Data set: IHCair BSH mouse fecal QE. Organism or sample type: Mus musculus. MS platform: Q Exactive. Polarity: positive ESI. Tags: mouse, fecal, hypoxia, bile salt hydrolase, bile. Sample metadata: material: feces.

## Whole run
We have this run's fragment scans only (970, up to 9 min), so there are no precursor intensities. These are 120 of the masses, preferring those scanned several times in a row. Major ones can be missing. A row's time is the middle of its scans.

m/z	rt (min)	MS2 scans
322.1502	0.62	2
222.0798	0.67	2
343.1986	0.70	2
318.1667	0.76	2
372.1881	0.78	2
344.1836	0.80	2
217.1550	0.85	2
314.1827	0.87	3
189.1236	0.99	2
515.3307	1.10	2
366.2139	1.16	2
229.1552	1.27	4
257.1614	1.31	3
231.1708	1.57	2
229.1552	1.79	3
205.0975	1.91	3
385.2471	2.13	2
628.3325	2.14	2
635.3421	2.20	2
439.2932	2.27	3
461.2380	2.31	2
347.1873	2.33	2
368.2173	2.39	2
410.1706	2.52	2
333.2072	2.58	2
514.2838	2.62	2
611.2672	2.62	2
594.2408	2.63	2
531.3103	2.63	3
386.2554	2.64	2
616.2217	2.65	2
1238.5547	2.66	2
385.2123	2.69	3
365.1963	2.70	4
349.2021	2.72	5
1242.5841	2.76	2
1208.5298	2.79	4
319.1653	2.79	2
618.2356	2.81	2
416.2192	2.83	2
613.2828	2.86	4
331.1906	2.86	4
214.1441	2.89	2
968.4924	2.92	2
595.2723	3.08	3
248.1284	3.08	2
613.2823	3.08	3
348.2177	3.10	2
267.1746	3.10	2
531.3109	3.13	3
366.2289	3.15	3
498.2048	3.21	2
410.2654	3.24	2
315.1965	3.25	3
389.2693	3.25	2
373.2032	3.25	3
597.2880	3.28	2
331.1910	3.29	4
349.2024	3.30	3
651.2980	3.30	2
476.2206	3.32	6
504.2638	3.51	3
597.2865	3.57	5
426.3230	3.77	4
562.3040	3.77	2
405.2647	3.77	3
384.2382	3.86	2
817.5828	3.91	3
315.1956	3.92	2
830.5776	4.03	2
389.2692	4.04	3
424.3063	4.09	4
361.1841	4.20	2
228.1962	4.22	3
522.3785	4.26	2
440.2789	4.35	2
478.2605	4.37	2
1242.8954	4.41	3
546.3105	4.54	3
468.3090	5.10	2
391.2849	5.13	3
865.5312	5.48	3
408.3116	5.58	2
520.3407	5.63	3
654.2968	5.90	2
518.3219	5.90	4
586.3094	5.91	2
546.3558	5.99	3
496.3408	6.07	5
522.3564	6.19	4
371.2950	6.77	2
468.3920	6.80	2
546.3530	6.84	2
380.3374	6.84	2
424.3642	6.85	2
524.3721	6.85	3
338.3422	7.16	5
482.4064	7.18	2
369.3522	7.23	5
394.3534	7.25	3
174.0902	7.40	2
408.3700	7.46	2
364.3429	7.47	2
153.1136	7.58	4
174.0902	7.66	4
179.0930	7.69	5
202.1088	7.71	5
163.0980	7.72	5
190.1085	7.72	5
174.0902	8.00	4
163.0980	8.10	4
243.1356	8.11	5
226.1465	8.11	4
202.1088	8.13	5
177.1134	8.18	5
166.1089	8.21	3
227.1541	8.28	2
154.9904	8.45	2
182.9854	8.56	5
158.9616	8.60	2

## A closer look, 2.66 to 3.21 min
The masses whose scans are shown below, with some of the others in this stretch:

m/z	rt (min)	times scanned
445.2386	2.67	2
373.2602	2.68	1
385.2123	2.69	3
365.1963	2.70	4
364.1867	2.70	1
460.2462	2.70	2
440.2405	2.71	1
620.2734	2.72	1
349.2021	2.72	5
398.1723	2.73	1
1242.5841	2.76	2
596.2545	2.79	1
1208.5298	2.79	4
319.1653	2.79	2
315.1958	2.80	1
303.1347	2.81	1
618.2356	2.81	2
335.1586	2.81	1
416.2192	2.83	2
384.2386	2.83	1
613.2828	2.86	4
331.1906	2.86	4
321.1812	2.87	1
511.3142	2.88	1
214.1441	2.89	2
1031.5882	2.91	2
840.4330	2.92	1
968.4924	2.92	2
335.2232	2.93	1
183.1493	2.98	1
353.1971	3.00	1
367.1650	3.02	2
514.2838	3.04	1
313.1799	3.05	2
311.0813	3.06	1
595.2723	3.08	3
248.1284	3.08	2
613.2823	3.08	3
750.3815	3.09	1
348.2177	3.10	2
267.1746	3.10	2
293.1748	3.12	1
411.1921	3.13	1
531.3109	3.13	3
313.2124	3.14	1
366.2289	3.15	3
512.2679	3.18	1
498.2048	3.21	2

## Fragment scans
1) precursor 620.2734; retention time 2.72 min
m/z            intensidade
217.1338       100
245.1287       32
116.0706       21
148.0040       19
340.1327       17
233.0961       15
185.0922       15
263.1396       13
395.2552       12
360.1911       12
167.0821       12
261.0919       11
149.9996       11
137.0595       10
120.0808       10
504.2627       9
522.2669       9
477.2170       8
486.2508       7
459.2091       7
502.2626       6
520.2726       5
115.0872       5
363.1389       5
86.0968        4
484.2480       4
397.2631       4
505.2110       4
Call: Likely formula C29H41N5O8S ([M+H]+, ion C29H42N5O8S+). Confidence 0.95.
Fragment ions: 86.0968 = C5H12N+; 115.0872 = C5H11N2O+; 116.0706 = C5H10NO2+; 120.0808 = C8H10N+; 137.0595 = C8H9O2+; 167.0821 = C8H11N2O2+; 185.0922 = C8H13N2O3+; 217.1338 = C13H17N2O+; 245.1287 = C14H17N2O2+; 261.0919 = C18H13O2+; 263.1396 = C14H19N2O3+; 395.2552 = C21H35N2O5+; 477.2170 = C23H33N4O5S+
Chance of each structure for C29H41N5O8S [M+H]+: CSCCC(NC(=O)C(N)CCC(=O)O)C(=O)N1CCCC1C(=O)NC(Cc1ccccc1)C(=O)N1CCCC1C(=O)O (in silico): 0.23; other: 0.77

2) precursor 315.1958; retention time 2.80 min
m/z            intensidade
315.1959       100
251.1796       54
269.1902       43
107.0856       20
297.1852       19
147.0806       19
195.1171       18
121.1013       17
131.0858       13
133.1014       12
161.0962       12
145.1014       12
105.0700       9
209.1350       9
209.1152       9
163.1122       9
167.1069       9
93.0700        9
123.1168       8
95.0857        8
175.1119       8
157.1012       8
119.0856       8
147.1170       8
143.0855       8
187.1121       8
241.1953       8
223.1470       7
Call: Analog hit: 7-hydroxy-1,4a-dimethyl-9-oxo-7-propan-2-yl-2,3,4,4b,5,6,10,10a-octahydrophenanthrene-1-carboxylic acid | CC(C)C1(O)C=C2C(=O)CC3C(C)(C(=O)O)CCCC3(C)C2CC1 | [M+H-H2O]+ | delta -2.0157 | -H2. Ion formula C20H27O3+. The scaffold is a hypothesis.
Fragment ions: 93.0700 = C7H9+; 95.0857 = C7H11+; 105.0700 = C8H9+; 107.0856 = C8H11+; 119.0856 = C9H11+; 121.1013 = C9H13+; 123.1168 = C9H15+; 131.0858 = C10H11+; 133.1014 = C10H13+; 143.0855 = C11H11+; 145.1014 = C11H13+; 147.0806 = C10H11O+; 147.1170 = C11H15+; 157.1012 = C12H13+; 161.0962 = C11H13O+; 163.1122 = C11H15O+; 175.1119 = C12H15O+; 187.1121 = C13H15O+; 195.1171 = C15H15+; 241.1953 = C18H25+ (loss of C2H2O3); 251.1796 = C19H23+ (loss of CH2O2 + H2O); 269.1902 = C19H25O+ (loss of CH2O2); 297.1852 = C20H25O2+ (loss of H2O); 315.1959 = precursor

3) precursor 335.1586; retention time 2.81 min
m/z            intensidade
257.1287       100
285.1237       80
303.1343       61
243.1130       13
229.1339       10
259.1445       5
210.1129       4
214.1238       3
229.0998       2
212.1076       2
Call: Likely formula C17H22N2O5 ([M+H]+, ion C17H23N2O5+). Confidence 0.93.
Fragment ions: 210.1129 = C11H16NO3+; 229.1339 = C14H17N2O+; 243.1130 = C14H15N2O2+ (loss of C3H8O3); 257.1287 = C15H17N2O2+ (loss of C2H6O3); 259.1445 = C15H19N2O2+ (loss of C2H4O3); 285.1237 = C16H17N2O3+; 303.1343 = C16H19N2O4+ (loss of CH4O)

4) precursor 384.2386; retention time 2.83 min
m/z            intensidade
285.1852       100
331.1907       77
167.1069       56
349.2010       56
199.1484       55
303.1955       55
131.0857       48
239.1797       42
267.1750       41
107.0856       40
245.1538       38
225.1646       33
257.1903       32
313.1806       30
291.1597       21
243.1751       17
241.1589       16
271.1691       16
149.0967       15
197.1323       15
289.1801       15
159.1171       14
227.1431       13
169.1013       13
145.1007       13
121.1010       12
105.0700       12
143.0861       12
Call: Likely formula C20H30O6 ([M+NH4]+, ion C20H34NO6+). Confidence 0.98.
Fragment ions: 105.0700 = C8H9+; 107.0856 = C8H11+; 121.1010 = C9H13+; 131.0857 = C10H11+; 143.0861 = C11H11+; 145.1007 = C11H13+; 149.0967 = C10H13O+; 159.1171 = C12H15+; 167.1069 = C10H15O2+; 169.1013 = C13H13+; 197.1323 = C15H17+; 199.1484 = C15H19+; 225.1646 = C17H21+; 239.1797 = C18H23+; 241.1589 = C17H21O+; 243.1751 = C17H23O+; 257.1903 = C18H25O+; 267.1750 = C19H23O+; 271.1691 = C18H23O2+; 285.1852 = C19H25O2+; 289.1801 = C18H25O3+; 291.1597 = C17H23O4+; 303.1955 = C19H27O3+; 313.1806 = C20H25O3+; 331.1907 = C20H27O4+ (loss of 2 H2O + NH3); 349.2010 = C20H29O5+ (loss of H2O + NH3)
Chance of each structure for C20H30O6 [M+NH4]+: CC1CCC2(C)C(CC(O)C(O)C23CO3)C1(C)CCC1=CC(O)OC1=O: 0.10; other: 0.90

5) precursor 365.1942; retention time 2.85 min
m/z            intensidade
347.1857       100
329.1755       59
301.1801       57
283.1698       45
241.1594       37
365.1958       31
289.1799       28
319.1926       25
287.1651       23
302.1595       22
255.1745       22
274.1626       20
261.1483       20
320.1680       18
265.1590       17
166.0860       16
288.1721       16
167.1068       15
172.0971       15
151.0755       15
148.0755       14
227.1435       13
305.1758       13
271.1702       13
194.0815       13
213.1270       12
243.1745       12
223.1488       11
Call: Fragments with one fitting formula: 172.0971 C8H14NO3+.

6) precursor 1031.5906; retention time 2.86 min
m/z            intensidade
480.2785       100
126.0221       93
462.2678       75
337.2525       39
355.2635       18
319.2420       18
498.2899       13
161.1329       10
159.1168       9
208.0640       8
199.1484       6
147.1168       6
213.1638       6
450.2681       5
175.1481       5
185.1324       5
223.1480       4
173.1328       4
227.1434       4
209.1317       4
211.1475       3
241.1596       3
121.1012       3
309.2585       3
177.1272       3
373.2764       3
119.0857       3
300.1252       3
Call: Ion formula C52H91N2O14S2+; adduct and structure open. Confidence 1.00. Likely class: Steroids and steroid derivatives.
Fragment ions: 126.0221 = C2H8NO3S+; 147.1168 = C11H15+; 159.1168 = C12H15+; 161.1329 = C12H17+; 173.1328 = C13H17+; 175.1481 = C13H19+; 185.1324 = C14H17+; 199.1484 = C15H19+; 208.0640 = C7H14NO4S+; 213.1638 = C16H21+; 355.2635 = C24H35O2+; 450.2681 = C25H40NO4S+; 462.2678 = C26H40NO4S+; 480.2785 = C26H42NO5S+

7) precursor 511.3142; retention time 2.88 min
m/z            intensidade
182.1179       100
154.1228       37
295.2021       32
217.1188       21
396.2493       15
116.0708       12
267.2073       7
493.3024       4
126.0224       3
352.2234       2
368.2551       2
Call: Likely formula C25H42N4O7 ([M+H]+, ion C25H43N4O7+). Confidence 0.92.
Fragment ions: 116.0708 = C5H10NO2+; 154.1228 = C9H16NO+; 182.1179 = C10H16NO2+; 217.1188 = C9H17N2O4+; 267.2073 = C15H27N2O2+; 295.2021 = C16H27N2O3+; 396.2493 = C20H34N3O5+

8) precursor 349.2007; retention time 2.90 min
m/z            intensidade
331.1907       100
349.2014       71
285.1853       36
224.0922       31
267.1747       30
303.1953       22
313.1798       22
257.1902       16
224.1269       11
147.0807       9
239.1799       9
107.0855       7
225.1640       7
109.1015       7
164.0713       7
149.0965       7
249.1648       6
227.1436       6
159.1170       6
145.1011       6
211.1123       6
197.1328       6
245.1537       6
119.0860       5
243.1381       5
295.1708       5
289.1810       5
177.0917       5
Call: Likely formula C20H28O5 ([M+H]+, ion C20H29O5+). Confidence 0.96.
Fragment ions: 107.0855 = C8H11+; 109.1015 = C8H13+; 119.0860 = C9H11+; 145.1011 = C11H13+; 147.0807 = C10H11O+; 149.0965 = C10H13O+; 159.1170 = C12H15+; 177.0917 = C11H13O2+; 197.1328 = C15H17+; 225.1640 = C17H21+; 227.1436 = C16H19O+; 239.1799 = C18H23+; 243.1381 = C16H19O2+; 245.1537 = C16H21O2+; 249.1648 = C19H21+; 257.1902 = C18H25O+ (loss of C2H4O4); 267.1747 = C19H23O+; 285.1853 = C19H25O2+ (loss of CH2O2 + H2O); 289.1810 = C18H25O3+ (loss of C2H4O2); 295.1708 = C20H23O2+ (loss of 3 H2O); 303.1953 = C19H27O3+ (loss of CH2O2); 313.1798 = C20H25O3+ (loss of 2 H2O); 331.1907 = C20H27O4+ (loss of H2O); 349.2014 = precursor

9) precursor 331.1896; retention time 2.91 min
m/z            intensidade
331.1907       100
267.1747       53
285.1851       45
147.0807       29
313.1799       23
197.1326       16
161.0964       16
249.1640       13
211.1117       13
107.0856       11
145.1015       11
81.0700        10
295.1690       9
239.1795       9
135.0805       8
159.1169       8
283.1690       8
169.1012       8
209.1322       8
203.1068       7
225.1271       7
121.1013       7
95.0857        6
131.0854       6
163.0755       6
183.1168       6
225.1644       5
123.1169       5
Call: Appears at about the same time as scan 4, and together they fit one molecule, C20H30O6, as [M+NH4]+ there and [M+H-2H2O]+ here. That would make the ion C20H27O4+.
Fragment ions: 81.0700 = C6H9+; 95.0857 = C7H11+; 107.0856 = C8H11+; 121.1013 = C9H13+; 123.1169 = C9H15+; 131.0854 = C10H11+; 135.0805 = C9H11O+; 145.1015 = C11H13+; 147.0807 = C10H11O+; 159.1169 = C12H15+; 161.0964 = C11H13O+; 163.0755 = C10H11O2+; 169.1012 = C13H13+; 183.1168 = C14H15+; 197.1326 = C15H17+; 203.1068 = C13H15O2+; 209.1322 = C16H17+; 211.1117 = C15H15O+; 225.1271 = C16H17O+; 225.1644 = C17H21+; 239.1795 = C18H23+ (loss of C2H4O4); 249.1640 = C19H21+; 267.1747 = C19H23O+ (loss of CH2O2 + H2O); 283.1690 = C19H23O2+ (loss of CH4O2); 285.1851 = C19H25O2+ (loss of CH2O2); 295.1690 = C20H23O2+ (loss of 2 H2O); 313.1799 = C20H25O3+ (loss of H2O); 331.1907 = precursor

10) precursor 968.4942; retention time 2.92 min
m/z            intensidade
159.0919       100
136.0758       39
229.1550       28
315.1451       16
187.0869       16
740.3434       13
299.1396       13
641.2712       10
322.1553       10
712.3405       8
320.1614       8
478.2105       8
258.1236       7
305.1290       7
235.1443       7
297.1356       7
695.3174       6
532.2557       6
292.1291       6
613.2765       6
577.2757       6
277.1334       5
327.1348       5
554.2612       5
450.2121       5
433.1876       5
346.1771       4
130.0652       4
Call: Fragments with one fitting formula: 159.0919 C10H11N2+, 136.0758 C8H10NO+.

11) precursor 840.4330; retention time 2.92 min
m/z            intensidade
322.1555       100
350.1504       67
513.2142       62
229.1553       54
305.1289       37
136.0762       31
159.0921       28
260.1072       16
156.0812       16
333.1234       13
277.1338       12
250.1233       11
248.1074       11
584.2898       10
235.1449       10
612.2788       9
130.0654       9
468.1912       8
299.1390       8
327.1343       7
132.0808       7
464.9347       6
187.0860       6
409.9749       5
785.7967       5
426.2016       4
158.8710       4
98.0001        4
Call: Likely formula C45H57N7O9 ([M+H]+, ion C45H58N7O9+). Confidence 0.96.
Fragment ions: 130.0654 = C9H8N+; 132.0808 = C9H10N+; 136.0762 = C8H10NO+; 156.0812 = C11H10N+; 159.0921 = C10H11N2+; 187.0860 = C11H11N2O+; 229.1553 = C11H21N2O3+; 235.1449 = C13H19N2O2+; 248.1074 = C17H14NO+; 250.1233 = C17H16NO+; 260.1072 = C18H14NO+; 277.1338 = C18H17N2O+; 299.1390 = C17H19N2O3+; 305.1289 = C19H17N2O2+; 322.1555 = C19H20N3O2+; 333.1234 = C20H17N2O3+; 350.1504 = C20H20N3O3+; 612.2788 = C29H38N7O8+

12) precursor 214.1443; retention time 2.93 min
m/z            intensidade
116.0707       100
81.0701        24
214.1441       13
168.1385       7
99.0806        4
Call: Likely formula C11H19NO3 ([M+H]+, ion C11H20NO3+). Confidence 1.00. Likely class: Carboxylic acids and derivatives.
Fragment ions: 81.0701 = C6H9+; 116.0707 = C5H10NO2+ (loss of C6H10O); 168.1385 = C10H18NO+ (loss of CH2O2); 214.1441 = precursor
Chance of each structure for C11H19NO3 [M+H]+: 1-(4-methylpentanoyl)pyrrolidine-2-carboxylic acid, CC(C)CCC(=O)N1CCCC1C(=O)O (in silico): 0.10; 1-hexanoylpyrrolidine-2-carboxylic acid, CCCCCC(=O)N1CCCC1C(=O)O: 0.04; other: 0.86

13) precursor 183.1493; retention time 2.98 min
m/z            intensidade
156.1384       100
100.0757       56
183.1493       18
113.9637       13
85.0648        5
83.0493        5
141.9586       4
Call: Likely formula C10H18N2O ([M+H]+, ion C10H19N2O+). Confidence 0.95.
Fragment ions: 83.0493 = C5H7O+; 85.0648 = C5H9O+ (loss of C5H10N2); 100.0757 = C5H10NO+ (loss of C5H9N); 156.1384 = C9H18NO+ (loss of HCN); 183.1493 = precursor

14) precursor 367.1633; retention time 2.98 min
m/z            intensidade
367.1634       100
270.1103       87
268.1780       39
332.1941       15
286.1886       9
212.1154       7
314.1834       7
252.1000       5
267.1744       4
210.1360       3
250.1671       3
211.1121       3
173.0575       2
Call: Likely formula C19H24N2O4 ([M+Na]+, ion C19H24N2NaO4+). Confidence 0.97.
Fragment ions: 252.1000 = C14H15NNaO2+; 270.1103 = C14H17NNaO3+ (loss of C5H7NO); 367.1634 = precursor
Chance of each structure for C19H24N2O4 [M+Na]+: O=C(O)C1CCCN1C(=O)C1CCCN1C(=O)CCc1ccccc1 (in silico): 0.21; other: 0.79

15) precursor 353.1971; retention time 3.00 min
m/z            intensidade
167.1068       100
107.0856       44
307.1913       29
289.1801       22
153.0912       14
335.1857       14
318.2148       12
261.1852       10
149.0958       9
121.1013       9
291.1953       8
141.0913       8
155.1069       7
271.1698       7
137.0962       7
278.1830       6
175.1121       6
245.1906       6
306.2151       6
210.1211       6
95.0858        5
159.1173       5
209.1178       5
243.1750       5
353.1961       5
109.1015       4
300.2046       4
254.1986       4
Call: Likely formula C19H28O6 ([M+H]+, ion C19H29O6+). Confidence 0.73.
Fragment ions: 95.0858 = C7H11+; 107.0856 = C8H11+; 109.1015 = C8H13+; 121.1013 = C9H13+; 137.0962 = C9H13O+; 141.0913 = C8H13O2+; 149.0958 = C10H13O+; 153.0912 = C9H13O2+; 155.1069 = C9H15O2+; 159.1173 = C12H15+; 167.1068 = C10H15O2+; 175.1121 = C12H15O+; 209.1178 = C12H17O3+; 243.1750 = C17H23O+; 245.1906 = C17H25O+; 261.1852 = C17H25O2+ (loss of C2H4O4); 271.1698 = C18H23O2+; 289.1801 = C18H25O3+ (loss of CH2O2 + H2O); 291.1953 = C18H27O3+ (loss of CH2O3); 307.1913 = C18H27O4+ (loss of CH2O2); 335.1857 = C19H27O5+ (loss of H2O); 353.1961 = precursor

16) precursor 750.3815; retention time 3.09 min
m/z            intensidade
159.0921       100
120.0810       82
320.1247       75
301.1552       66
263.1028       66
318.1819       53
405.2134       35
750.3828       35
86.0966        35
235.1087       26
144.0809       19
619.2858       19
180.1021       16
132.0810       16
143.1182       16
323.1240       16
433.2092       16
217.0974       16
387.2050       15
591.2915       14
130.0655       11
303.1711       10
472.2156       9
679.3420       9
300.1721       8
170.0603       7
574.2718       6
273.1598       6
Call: Likely formula C38H51N7O9 ([M+H]+, ion C38H52N7O9+). Confidence 0.94. Likely class: Polypeptides.
Fragment ions: 86.0966 = C5H12N+; 120.0810 = C8H10N+; 130.0655 = C9H8N+; 132.0810 = C9H10N+; 143.1182 = C7H15N2O+; 144.0809 = C10H10N+; 159.0921 = C10H11N2+; 170.0603 = C11H8NO+; 180.1021 = C10H14NO2+; 217.0974 = C12H13N2O2+; 235.1087 = C12H15N2O3+; 263.1028 = C13H15N2O4+; 273.1598 = C16H21N2O2+; 301.1552 = C17H21N2O3+; 303.1711 = C17H23N2O3+; 318.1819 = C17H24N3O3+; 323.1240 = C15H19N2O6+; 433.2092 = C21H29N4O6+; 472.2156 = C18H30N7O8+; 574.2718 = C36H36N3O4+; 591.2915 = C31H39N6O6+; 619.2858 = C32H39N6O7+; 750.3828 = precursor

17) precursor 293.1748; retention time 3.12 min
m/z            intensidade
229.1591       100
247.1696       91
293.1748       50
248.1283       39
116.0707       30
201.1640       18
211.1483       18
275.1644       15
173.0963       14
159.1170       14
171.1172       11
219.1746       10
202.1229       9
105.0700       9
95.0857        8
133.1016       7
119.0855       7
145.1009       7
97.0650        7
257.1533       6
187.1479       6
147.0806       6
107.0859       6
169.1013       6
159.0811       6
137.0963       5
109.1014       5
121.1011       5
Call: Likely formula C17H24O4 ([M+H]+, ion C17H25O4+). Confidence 0.93.
Fragment ions: 95.0857 = C7H11+; 97.0650 = C6H9O+; 105.0700 = C8H9+; 107.0859 = C8H11+; 109.1014 = C8H13+; 119.0855 = C9H11+; 121.1011 = C9H13+; 133.1016 = C10H13+; 137.0963 = C9H13O+; 145.1009 = C11H13+; 147.0806 = C10H11O+; 159.0811 = C11H11O+; 159.1170 = C12H15+; 171.1172 = C13H15+; 173.0963 = C12H13O+; 187.1479 = C14H19+; 201.1640 = C15H21+ (loss of C2H4O4); 211.1483 = C16H19+; 219.1746 = C15H23O+ (loss of C2H2O3); 229.1591 = C16H21O+ (loss of CH2O2 + H2O); 247.1696 = C16H23O2+ (loss of CH2O2); 257.1533 = C17H21O2+ (loss of 2 H2O); 275.1644 = C17H23O3+ (loss of H2O); 293.1748 = precursor
Chance of each structure for C17H24O4 [M+H]+: Aquilarabietic acid K, CC1(C(=O)O)CCCC2(C)C3CCC(=O)CC3C(=O)CC12: 0.40; CC1(C(=O)O)CCCC2(C)C1CCC13OC1C(=O)CCC23: 0.06; CC1(C(=O)O)CCCC2(C)C1CCC1=CC(=O)CCC12O: 0.05; other: 0.49

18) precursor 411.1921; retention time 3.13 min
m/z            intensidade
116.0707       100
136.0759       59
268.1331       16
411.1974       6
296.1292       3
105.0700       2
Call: Likely formula C23H26N2O5 ([M+H]+, ion C23H27N2O5+). Confidence 0.99. Likely class: Carboxylic acids and derivatives.
Fragment ions: 116.0707 = C5H10NO2+; 136.0759 = C8H10NO+; 268.1331 = C17H18NO2+
Chance of each structure for C23H26N2O5 [M+H]+: O=C(CCc1ccccc1)NC(Cc1ccc(O)cc1)C(=O)N1CCCC1C(=O)O (in silico): 0.19; other: 0.81

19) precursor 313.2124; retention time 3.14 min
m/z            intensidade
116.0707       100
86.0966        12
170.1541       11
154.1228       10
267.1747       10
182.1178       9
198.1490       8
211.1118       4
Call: Likely formula C16H28N2O4 ([M+H]+, ion C16H29N2O4+). Confidence 0.99.
Fragment ions: 86.0966 = C5H12N+; 116.0707 = C5H10NO2+; 154.1228 = C9H16NO+; 170.1541 = C10H20NO+; 182.1178 = C10H16NO2+; 198.1490 = C11H20NO2+

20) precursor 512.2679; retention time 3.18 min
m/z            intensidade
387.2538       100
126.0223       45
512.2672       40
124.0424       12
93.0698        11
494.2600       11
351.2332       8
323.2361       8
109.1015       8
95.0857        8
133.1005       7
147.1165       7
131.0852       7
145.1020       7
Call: Ion formula C26H42NO7S+; adduct and structure open. A better scan would help confirm this. Confidence 0.92.
Fragment ions: 93.0698 = C7H9+; 95.0857 = C7H11+; 109.1015 = C8H13+; 124.0424 = C3H10NO2S+; 126.0223 = C2H8NO3S+; 131.0852 = C10H11+; 133.1005 = C10H13+; 145.1020 = C11H13+; 147.1165 = C11H15+; 323.2361 = C23H31O+; 351.2332 = C24H31O2+; 387.2538 = C24H35O4+; 512.2672 = precursor

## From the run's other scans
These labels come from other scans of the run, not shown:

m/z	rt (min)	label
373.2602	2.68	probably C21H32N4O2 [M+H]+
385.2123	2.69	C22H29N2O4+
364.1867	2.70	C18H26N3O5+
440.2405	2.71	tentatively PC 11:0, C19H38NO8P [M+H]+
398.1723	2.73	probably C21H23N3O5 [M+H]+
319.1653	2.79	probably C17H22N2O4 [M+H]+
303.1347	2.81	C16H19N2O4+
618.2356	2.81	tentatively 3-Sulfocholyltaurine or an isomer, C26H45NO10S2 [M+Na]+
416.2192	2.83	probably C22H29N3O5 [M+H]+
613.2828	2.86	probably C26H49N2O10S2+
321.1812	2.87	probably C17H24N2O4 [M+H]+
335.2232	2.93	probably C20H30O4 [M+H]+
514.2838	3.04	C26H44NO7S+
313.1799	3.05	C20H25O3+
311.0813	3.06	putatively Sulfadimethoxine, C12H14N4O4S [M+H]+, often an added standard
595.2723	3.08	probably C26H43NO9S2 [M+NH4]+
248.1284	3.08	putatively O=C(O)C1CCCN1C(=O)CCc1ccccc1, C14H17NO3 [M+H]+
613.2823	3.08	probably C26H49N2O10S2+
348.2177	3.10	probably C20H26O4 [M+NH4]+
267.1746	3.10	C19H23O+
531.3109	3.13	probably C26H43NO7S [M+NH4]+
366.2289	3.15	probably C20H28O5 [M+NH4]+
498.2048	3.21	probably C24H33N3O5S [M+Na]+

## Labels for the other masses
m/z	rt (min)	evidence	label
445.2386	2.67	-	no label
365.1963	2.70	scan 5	no label
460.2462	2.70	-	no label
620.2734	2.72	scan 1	probably C29H41N5O8S [M+H]+
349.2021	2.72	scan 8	probably C20H28O5 [M+H]+
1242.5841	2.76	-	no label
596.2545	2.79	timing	probably [M+H]+ of the molecule that gives 618.2356 (tentatively 3-Sulfocholyltaurine or an isomer)
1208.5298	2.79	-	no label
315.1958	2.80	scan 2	C20H27O3+
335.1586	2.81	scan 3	probably C17H22N2O5 [M+H]+
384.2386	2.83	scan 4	probably C20H30O6 [M+NH4]+
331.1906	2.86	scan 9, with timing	probably [M+H-2H2O]+ of the molecule that gives 384.2386 (C20H30O6)
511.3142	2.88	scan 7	probably C25H42N4O7 [M+H]+
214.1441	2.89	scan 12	probably C11H19NO3 [M+H]+
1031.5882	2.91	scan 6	C52H91N2O14S2+
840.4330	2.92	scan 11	probably C45H57N7O9 [M+H]+
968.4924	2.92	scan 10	no label
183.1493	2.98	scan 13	probably C10H18N2O [M+H]+
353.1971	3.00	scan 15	probably C19H28O6 [M+H]+
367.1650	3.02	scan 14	probably C19H24N2O4 [M+Na]+
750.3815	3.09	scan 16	probably C38H51N7O9 [M+H]+
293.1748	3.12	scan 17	probably C17H24O4 [M+H]+
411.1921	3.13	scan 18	probably C23H26N2O5 [M+H]+
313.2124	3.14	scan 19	probably C16H28N2O4 [M+H]+
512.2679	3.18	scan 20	probably C26H42NO7S+

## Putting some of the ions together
- At 2.81 min, 2 masses probably come from one molecule, tentatively 3-Sulfocholyltaurine or an isomer (C26H45NO10S2): 618.2356 [M+Na]+ and 596.2545 [M+H]+.
- At 2.83 min, 2 masses probably come from one molecule, C20H30O6: 384.2386 [M+NH4]+ and 331.1906 [M+H-2H2O]+.